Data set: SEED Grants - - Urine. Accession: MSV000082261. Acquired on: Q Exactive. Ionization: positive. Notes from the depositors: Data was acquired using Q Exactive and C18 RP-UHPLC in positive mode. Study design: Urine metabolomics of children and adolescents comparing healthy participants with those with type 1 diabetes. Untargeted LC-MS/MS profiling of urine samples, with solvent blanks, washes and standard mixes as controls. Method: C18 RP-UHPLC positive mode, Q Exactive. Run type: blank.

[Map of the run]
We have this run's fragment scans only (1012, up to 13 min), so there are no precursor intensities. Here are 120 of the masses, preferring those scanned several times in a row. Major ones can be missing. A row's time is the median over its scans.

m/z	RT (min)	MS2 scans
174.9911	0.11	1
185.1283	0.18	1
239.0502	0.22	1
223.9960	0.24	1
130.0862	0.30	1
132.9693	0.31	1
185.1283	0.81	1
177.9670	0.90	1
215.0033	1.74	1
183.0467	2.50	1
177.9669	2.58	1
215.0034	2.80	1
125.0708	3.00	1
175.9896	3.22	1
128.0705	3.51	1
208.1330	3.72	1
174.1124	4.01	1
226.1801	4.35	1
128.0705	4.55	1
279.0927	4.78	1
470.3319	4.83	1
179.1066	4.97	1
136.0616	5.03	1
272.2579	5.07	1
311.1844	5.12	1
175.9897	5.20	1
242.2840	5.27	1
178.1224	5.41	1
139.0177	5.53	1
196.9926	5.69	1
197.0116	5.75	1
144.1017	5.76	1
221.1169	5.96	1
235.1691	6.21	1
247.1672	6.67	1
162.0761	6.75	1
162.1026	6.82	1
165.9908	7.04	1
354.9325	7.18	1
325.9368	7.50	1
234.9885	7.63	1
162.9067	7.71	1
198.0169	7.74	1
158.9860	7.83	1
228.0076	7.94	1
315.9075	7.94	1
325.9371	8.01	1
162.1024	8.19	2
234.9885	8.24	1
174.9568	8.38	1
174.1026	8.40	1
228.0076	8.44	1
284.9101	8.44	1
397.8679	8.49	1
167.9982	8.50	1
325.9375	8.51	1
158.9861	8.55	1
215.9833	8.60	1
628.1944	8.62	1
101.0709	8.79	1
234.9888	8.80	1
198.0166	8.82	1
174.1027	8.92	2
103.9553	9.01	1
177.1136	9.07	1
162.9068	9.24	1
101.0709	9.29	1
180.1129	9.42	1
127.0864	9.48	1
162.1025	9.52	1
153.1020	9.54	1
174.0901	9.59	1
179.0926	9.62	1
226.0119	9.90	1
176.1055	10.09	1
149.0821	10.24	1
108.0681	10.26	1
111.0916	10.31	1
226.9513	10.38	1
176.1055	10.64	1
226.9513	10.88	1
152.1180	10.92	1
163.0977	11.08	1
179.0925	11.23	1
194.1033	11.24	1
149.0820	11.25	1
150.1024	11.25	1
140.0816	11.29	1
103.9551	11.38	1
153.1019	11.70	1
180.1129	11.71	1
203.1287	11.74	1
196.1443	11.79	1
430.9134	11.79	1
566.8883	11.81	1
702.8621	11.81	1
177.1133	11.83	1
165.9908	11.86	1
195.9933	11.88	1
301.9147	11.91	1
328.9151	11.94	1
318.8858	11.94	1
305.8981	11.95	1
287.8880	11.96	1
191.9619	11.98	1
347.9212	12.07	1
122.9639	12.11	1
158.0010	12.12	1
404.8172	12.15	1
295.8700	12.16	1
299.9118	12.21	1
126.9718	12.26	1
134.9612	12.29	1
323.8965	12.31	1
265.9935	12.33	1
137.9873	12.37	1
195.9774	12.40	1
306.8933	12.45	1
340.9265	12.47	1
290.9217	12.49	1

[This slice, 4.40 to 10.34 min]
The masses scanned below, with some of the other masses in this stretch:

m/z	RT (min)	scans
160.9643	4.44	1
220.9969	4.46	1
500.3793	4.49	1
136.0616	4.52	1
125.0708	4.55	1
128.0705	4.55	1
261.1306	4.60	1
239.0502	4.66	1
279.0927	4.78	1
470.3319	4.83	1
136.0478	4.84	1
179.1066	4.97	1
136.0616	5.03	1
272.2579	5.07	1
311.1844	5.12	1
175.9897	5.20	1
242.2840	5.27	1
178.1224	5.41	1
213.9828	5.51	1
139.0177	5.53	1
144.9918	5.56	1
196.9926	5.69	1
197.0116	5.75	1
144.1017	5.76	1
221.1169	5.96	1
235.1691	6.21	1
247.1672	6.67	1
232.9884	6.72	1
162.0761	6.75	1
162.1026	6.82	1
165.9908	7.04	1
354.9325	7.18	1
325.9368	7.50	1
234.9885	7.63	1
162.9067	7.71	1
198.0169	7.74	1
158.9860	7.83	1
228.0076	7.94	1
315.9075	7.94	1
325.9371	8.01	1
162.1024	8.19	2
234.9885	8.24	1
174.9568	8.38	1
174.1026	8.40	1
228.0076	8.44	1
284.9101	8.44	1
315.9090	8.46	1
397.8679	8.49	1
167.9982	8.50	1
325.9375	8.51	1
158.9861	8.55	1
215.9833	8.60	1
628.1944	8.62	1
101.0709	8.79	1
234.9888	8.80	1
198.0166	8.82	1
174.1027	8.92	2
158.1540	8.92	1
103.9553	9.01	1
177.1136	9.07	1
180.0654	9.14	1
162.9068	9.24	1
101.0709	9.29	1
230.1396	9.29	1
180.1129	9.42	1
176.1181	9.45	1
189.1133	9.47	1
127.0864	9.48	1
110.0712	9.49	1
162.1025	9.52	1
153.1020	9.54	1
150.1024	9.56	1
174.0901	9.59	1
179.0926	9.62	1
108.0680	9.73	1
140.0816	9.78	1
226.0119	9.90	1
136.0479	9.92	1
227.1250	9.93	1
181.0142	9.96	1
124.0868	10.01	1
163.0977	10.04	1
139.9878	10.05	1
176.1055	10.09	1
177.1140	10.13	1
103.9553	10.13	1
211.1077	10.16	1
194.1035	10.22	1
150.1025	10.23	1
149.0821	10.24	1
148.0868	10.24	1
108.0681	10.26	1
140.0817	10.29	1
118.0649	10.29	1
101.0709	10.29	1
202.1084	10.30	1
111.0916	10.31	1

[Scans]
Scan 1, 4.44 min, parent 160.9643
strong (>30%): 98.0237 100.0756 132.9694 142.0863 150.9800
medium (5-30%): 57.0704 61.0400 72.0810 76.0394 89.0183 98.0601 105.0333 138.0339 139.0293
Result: Precursor loses CO to 132.9694.

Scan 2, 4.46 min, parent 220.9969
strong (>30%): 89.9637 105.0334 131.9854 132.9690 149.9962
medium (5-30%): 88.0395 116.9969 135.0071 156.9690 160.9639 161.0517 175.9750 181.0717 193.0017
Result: Precursor loses CO to 193.0017, CH3NO to 175.9750. Small ions: 88.0395 C3H6NO2+.

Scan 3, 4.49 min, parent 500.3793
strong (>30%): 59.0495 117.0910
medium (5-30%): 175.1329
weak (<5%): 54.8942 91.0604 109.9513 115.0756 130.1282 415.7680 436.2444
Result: Likely PPG (8), CC(O)COC(C)COC(C)COC(C)COC(C)COC(C)COC(C)COC(C)CO (C24H50O9, [M+NH4]+). Confidence 0.71. Likely class: Organooxygen compounds.
Peaks: 59.0495 = C3H7O+ | 115.0756 = C6H11O2+ | 117.0910 = C6H13O2+ | 175.1329 = C9H19O3+
Possible structures for C24H50O9 [M+NH4]+ (probability): PPG (8), CC(O)COC(C)COC(C)COC(C)COC(C)COC(C)COC(C)COC(C)CO 0.71 | CC(O)COC(C)COC(C)COC(C)COCC(C)OCC(C)OCC(C)OCC(C)O 0.06 | not listed 0.23

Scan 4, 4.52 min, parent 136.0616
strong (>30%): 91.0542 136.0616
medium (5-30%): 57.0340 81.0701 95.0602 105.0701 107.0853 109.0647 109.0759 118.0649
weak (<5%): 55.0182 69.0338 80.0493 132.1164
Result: Ion formula probably C5H6N5+. This spectrum alone may not be enough to confirm it.

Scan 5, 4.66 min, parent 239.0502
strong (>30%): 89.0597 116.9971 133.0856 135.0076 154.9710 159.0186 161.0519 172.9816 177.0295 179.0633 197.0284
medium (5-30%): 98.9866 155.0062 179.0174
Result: Not annotated.

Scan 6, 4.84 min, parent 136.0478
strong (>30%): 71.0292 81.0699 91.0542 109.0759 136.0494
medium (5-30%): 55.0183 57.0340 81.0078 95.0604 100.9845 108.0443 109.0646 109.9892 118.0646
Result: Small ions: 81.0699 C6H9+, 57.0340 C3H5O+, 55.0183 C3H3O+.

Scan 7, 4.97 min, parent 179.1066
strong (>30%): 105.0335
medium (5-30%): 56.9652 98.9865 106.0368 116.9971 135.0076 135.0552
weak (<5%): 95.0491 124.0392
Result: Ion formula probably C11H15O2+. Possibly formed in the source. Confidence 0.77.
Peaks: 95.0491 = C6H7O+ | 105.0335 = C7H5O+

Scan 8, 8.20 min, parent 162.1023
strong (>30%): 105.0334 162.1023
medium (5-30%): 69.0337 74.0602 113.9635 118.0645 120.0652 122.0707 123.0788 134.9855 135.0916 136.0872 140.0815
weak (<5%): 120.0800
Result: Ion formula probably C9H12N3+. This spectrum alone may not be enough to confirm it.

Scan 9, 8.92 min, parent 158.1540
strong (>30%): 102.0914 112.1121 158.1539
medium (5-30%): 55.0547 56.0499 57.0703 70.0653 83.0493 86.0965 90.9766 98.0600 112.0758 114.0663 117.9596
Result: Likely formula C9H19NO ([M+H]+, ion C9H20NO+). Confidence 0.90.
Peaks: 55.0547 = C4H7+ | 56.0499 = C3H6N+ | 57.0703 = C4H9+ | 70.0653 = C4H8N+ | 83.0493 = C5H7O+ | 86.0965 = C5H12N+ | 102.0914 = C5H12NO+ | 112.1121 = C7H14N+ | 158.1539 = C9H20NO+ (precursor)

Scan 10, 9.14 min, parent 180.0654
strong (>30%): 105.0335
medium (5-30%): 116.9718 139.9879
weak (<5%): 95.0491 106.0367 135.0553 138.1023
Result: Composition C9H10NO3+; not identified further. Confidence 1.00. Likely class: Benzene and substituted derivatives.
Peaks: 105.0335 = C7H5O+

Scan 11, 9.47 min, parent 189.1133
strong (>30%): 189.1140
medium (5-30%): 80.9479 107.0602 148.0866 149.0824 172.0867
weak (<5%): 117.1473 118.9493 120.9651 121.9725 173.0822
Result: Composition C10H13N4+; not identified further. Confidence 1.00.
Peaks: 107.0602 = C6H7N2+ | 148.0866 = C8H10N3+ | 149.0824 = C7H9N4+ | 172.0867 = C10H10N3+ | 173.0822 = C9H9N4+ | 189.1140 = C10H13N4+ (precursor)

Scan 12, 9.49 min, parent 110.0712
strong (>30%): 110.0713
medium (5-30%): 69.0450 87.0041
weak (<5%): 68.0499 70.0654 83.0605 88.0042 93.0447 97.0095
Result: Composition C5H8N3+; not identified further. Confidence 1.00.
Peaks: 68.0499 = C4H6N+ | 69.0450 = C3H5N2+ | 70.0654 = C4H8N+ | 83.0605 = C4H7N2+ | 93.0447 = C5H5N2+ | 110.0713 = C5H8N3+ (precursor)

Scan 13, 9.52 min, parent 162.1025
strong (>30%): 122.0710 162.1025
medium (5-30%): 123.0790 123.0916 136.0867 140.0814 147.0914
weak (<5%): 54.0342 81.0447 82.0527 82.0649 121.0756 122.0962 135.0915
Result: Composition C9H12N3+; not identified further. Confidence 0.95.
Peaks: 54.0342 = C3H4N+ | 81.0447 = C4H5N2+ | 82.0649 = C5H8N+ | 121.0756 = C7H9N2+ | 122.0710 = C6H8N3+ | 122.0962 = C8H12N+ | 123.0790 = C6H9N3+• | 123.0916 = C7H11N2+ | 135.0915 = C8H11N2+ | 136.0867 = C7H10N3+ | 162.1025 = C9H12N3+ (precursor)
Possible structures for C9H13N3O [M+H-H2O]+ (probability): CC(=O)CCc1cnc(C)nc1N (in silico) 0.13 | not listed 0.87

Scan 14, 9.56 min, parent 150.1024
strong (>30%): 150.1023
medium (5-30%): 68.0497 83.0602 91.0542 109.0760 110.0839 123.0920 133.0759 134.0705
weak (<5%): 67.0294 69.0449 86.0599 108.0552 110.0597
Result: Composition C8H12N3+; not identified further. Confidence 1.00.
Peaks: 67.0294 = C3H3N2+ | 68.0497 = C4H6N+ | 69.0449 = C3H5N2+ | 83.0602 = C4H7N2+ | 91.0542 = C7H7+ | 108.0552 = C5H6N3+ | 109.0760 = C6H9N2+ | 123.0920 = C7H11N2+ | 133.0759 = C8H9N2+ | 134.0705 = C7H8N3+ | 150.1023 = C8H12N3+ (precursor)

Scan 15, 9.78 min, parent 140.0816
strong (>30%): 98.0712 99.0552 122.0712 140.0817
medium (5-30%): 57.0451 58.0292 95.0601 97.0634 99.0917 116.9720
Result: Composition C6H10N3O+; not identified further. Confidence 1.00. Likely class: Organonitrogen compounds.
Peaks: 57.0451 = C2H5N2+ | 58.0292 = C2H4NO+ | 95.0601 = C5H7N2+ | 98.0712 = C4H8N3+ | 99.0552 = C4H7N2O+ | 122.0712 = C6H8N3+ | 140.0817 = C6H10N3O+ (precursor)

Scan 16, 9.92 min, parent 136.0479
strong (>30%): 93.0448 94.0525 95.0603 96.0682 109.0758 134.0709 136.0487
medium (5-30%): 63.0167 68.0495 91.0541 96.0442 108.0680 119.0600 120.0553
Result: Small ions: 68.0495 C4H6N+.

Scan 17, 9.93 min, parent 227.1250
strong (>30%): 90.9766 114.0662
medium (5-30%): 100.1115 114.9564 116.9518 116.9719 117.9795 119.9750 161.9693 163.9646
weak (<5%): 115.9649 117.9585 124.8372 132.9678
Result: Likely inorganic or metal-containing ion. Confidence 0.80.

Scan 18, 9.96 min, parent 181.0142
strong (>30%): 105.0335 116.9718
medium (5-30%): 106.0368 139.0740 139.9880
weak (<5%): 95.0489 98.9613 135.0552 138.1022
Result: Likely inorganic or metal-containing ion. This scan alone may not settle the call. Confidence 0.78.

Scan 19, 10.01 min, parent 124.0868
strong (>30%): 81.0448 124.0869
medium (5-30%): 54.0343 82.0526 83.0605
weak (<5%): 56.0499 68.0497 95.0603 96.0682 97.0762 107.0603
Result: Composition C6H10N3+; not identified further. Confidence 1.00.
Peaks: 54.0343 = C3H4N+ | 56.0499 = C3H6N+ | 68.0497 = C4H6N+ | 81.0448 = C4H5N2+ | 83.0605 = C4H7N2+ | 95.0603 = C5H7N2+ | 107.0603 = C6H7N2+ | 124.0869 = C6H10N3+ (precursor)

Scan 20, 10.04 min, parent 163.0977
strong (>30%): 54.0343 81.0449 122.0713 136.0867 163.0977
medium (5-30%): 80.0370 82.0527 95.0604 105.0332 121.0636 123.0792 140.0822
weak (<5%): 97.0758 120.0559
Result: Composition C8H11N4+; not identified further. Confidence 1.00.
Peaks: 54.0343 = C3H4N+ | 81.0449 = C4H5N2+ | 95.0604 = C5H7N2+ | 97.0758 = C5H9N2+ | 121.0636 = C6H7N3+• | 122.0713 = C6H8N3+ | 123.0792 = C6H9N3+• | 136.0867 = C7H10N3+ | 163.0977 = C8H11N4+ (precursor)

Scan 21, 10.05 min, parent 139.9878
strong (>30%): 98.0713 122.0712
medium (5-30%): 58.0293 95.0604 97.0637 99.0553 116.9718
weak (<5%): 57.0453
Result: No confident match or formula.

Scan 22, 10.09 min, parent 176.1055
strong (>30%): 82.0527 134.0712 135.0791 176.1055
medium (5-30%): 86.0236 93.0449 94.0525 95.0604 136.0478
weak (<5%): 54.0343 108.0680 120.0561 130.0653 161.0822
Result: Small ions: 134.0712 C7H8N3+.

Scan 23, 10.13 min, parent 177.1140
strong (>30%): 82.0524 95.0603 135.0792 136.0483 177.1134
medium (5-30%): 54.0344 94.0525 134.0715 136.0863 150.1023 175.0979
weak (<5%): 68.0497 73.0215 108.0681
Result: Ion formula probably C9H13N4+. Confidence 0.64.
Peaks: 54.0344 = C3H4N+ | 95.0603 = C5H7N2+ | 134.0715 = C7H8N3+ | 135.0792 = C7H9N3+• | 136.0863 = C7H10N3+ | 150.1023 = C8H12N3+ | 177.1134 = C9H13N4+ (precursor)

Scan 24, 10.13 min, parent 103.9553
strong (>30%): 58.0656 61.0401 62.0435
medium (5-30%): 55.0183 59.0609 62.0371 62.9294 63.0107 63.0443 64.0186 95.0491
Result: Unassigned.

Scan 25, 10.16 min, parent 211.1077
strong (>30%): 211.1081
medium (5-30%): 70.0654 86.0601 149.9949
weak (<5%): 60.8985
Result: Likely formula C10H14N2O3 ([M+H]+, ion C10H15N2O3+). Confidence 0.83. Likely class: Carboxylic acids and derivatives.
Peaks: 70.0654 = C4H8N+ | 86.0601 = C4H8NO+ | 211.1081 = C10H15N2O3+ (precursor)
Possible structures for C10H14N2O3 [M+H]+ (probability): Cyclic-Pro-hyp, O=C1C2CC(O)CN2C(=O)C2CCCN12 0.26 | COC(=O)c1nc(C2CCCN2)oc1C 0.03 | not listed 0.71

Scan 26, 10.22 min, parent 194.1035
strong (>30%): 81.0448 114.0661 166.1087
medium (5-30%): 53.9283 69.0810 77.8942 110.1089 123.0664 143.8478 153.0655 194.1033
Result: Composition C8H12N5O+; not identified further. Confidence 0.96.
Peaks: 81.0448 = C4H5N2+ | 114.0661 = C4H8N3O+ | 123.0664 = C5H7N4+ | 166.1087 = C7H12N5+ | 194.1033 = C8H12N5O+ (precursor)

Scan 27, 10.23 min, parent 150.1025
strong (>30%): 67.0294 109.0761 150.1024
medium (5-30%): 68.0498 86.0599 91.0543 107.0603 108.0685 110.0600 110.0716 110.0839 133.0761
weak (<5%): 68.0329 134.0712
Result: Composition C8H12N3+; not identified further. Confidence 1.00.
Peaks: 67.0294 = C3H3N2+ | 68.0498 = C4H6N+ | 91.0543 = C7H7+ | 107.0603 = C6H7N2+ | 109.0761 = C6H9N2+ | 110.0716 = C5H8N3+ | 133.0761 = C8H9N2+ | 150.1024 = C8H12N3+ (precursor)

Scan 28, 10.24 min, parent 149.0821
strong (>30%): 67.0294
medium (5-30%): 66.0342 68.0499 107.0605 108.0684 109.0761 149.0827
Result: Composition C7H9N4+; not identified further. Confidence 1.00.
Peaks: 66.0342 = C4H4N+ | 67.0294 = C3H3N2+ | 68.0499 = C4H6N+ | 107.0605 = C6H7N2+ | 108.0684 = C6H8N2+• | 109.0761 = C6H9N2+ | 149.0827 = C7H9N4+ (precursor)

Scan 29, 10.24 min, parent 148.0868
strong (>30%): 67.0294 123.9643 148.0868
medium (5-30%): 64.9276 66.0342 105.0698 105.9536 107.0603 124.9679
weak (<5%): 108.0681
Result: Ion formula probably C8H10N3+. Much of the strong signal is not assigned to this ion.

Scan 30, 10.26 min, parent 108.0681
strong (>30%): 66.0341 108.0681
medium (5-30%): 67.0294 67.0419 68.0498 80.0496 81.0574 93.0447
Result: Precursor loses HCN to 81.0574. Small ions: 93.0447 C5H5N2+, 80.0496 C5H6N+, 68.0498 C4H6N+, 67.0294 C3H3N2+, 66.0341 C4H4N+.

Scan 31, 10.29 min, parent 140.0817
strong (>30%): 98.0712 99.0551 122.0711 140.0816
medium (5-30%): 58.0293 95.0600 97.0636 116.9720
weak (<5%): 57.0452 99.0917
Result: Composition C6H10N3O+; not identified further. Confidence 1.00. Likely class: Organonitrogen compounds.
Peaks: 58.0293 = C2H4NO+ | 95.0600 = C5H7N2+ | 98.0712 = C4H8N3+ | 99.0551 = C4H7N2O+ | 122.0711 = C6H8N3+ | 140.0816 = C6H10N3O+ (precursor)

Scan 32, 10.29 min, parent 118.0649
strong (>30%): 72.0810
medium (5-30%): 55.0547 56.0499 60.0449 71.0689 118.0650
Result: Composition C8H8N+; not identified further. This scan alone may not settle the call. Much of the strong signal is not assigned to this ion.

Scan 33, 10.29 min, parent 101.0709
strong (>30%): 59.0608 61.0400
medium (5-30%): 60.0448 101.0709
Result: Ion formula probably C4H9N2O+. Confidence 0.80.
Peaks: 59.0608 = C2H7N2+ | 60.0448 = C2H6NO+ | 101.0709 = C4H9N2O+ (precursor)

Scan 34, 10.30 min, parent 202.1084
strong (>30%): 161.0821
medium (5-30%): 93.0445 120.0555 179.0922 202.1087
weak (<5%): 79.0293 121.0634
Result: Composition C10H12N5+; not identified further. Confidence 0.99.
Peaks: 93.0445 = C5H5N2+ | 120.0555 = C6H6N3+ | 161.0821 = C8H9N4+ | 202.1087 = C10H12N5+ (precursor)

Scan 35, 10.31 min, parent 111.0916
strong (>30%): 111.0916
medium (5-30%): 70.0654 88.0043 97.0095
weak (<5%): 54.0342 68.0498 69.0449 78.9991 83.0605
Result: Composition C6H11N2+; not identified further. Confidence 1.00.
Peaks: 68.0498 = C4H6N+ | 69.0449 = C3H5N2+ | 70.0654 = C4H8N+ | 83.0605 = C4H7N2+ | 111.0916 = C6H11N2+ (precursor)

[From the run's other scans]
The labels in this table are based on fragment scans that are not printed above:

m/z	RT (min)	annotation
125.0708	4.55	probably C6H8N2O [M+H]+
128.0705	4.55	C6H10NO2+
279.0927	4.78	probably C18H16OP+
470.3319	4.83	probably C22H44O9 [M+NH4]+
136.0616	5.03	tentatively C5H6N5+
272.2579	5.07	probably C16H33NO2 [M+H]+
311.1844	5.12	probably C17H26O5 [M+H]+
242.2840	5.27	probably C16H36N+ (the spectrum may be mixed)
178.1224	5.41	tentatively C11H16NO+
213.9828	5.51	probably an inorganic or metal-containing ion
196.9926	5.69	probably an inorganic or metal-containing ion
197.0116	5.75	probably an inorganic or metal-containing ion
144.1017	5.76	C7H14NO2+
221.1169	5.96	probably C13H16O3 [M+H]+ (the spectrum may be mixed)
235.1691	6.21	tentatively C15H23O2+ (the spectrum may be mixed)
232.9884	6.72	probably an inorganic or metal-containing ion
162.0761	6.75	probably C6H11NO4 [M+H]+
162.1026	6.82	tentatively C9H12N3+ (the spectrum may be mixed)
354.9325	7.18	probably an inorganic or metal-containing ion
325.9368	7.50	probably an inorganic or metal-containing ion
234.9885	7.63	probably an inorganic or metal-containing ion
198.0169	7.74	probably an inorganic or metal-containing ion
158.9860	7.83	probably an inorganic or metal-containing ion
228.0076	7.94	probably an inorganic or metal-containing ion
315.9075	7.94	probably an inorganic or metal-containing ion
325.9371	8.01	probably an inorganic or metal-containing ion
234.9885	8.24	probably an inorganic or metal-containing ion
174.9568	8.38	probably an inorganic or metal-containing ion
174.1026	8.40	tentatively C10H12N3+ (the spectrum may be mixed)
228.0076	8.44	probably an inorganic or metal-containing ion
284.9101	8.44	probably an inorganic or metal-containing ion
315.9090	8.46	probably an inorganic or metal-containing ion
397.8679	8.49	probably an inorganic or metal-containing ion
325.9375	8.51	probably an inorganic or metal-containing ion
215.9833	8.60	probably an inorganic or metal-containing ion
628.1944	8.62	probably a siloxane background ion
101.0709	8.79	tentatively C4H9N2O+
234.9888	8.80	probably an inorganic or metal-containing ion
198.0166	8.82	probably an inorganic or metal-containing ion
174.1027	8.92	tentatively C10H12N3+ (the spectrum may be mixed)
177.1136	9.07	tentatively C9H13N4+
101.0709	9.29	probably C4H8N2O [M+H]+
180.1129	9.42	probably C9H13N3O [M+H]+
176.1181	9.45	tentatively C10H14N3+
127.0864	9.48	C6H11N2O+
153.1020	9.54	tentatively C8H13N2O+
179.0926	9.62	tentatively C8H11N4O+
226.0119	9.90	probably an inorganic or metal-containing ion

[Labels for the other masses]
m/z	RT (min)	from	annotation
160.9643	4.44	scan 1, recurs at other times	unknown (perhaps background, or a peak's tail)
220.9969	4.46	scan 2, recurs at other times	unknown (perhaps background, or a peak's tail)
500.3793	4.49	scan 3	likely PPG (8), C24H50O9 [M+NH4]+, usually a lab contaminant
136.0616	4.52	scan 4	tentatively C5H6N5+
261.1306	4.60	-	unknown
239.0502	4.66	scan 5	unknown
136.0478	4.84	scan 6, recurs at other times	unknown (perhaps background, or a peak's tail)
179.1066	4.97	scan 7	tentatively C11H15O2+
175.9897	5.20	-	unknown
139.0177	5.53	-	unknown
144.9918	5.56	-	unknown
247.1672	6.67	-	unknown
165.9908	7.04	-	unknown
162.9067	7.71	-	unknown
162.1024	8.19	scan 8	tentatively C9H12N3+
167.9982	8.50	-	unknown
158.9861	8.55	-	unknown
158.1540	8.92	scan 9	probably C9H19NO [M+H]+
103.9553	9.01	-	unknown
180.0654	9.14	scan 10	C9H10NO3+
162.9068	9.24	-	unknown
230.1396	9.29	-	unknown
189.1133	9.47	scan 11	C10H13N4+
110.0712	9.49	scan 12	C5H8N3+
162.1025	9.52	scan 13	C9H12N3+
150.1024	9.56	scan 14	C8H12N3+
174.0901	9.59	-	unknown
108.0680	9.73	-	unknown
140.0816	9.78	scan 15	C6H10N3O+
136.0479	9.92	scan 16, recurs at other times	unknown (perhaps background, or a peak's tail)
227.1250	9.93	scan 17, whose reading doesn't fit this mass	unknown
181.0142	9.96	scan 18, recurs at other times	probably an inorganic or metal-containing ion (perhaps background, or a peak's tail)
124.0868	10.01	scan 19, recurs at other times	C6H10N3+ (perhaps background, or a peak's tail)
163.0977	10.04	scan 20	C8H11N4+
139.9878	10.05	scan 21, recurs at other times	unknown (perhaps background, or a peak's tail)
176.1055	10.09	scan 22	unknown
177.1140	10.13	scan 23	tentatively C9H13N4+
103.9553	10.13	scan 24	unknown
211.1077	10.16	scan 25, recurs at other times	probably C10H14N2O3 [M+H]+ (perhaps background, or a peak's tail)
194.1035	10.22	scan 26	C8H12N5O+
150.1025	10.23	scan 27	C8H12N3+
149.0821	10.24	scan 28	C7H9N4+
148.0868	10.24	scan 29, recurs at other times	tentatively C8H10N3+ (the spectrum may be mixed) (perhaps background, or a peak's tail)
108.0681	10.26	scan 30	unknown
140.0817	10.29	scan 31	C6H10N3O+
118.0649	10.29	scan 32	probably C8H8N+ (the spectrum may be mixed)
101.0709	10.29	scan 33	tentatively C4H9N2O+
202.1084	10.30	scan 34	C10H12N5+
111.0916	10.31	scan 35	C6H11N2+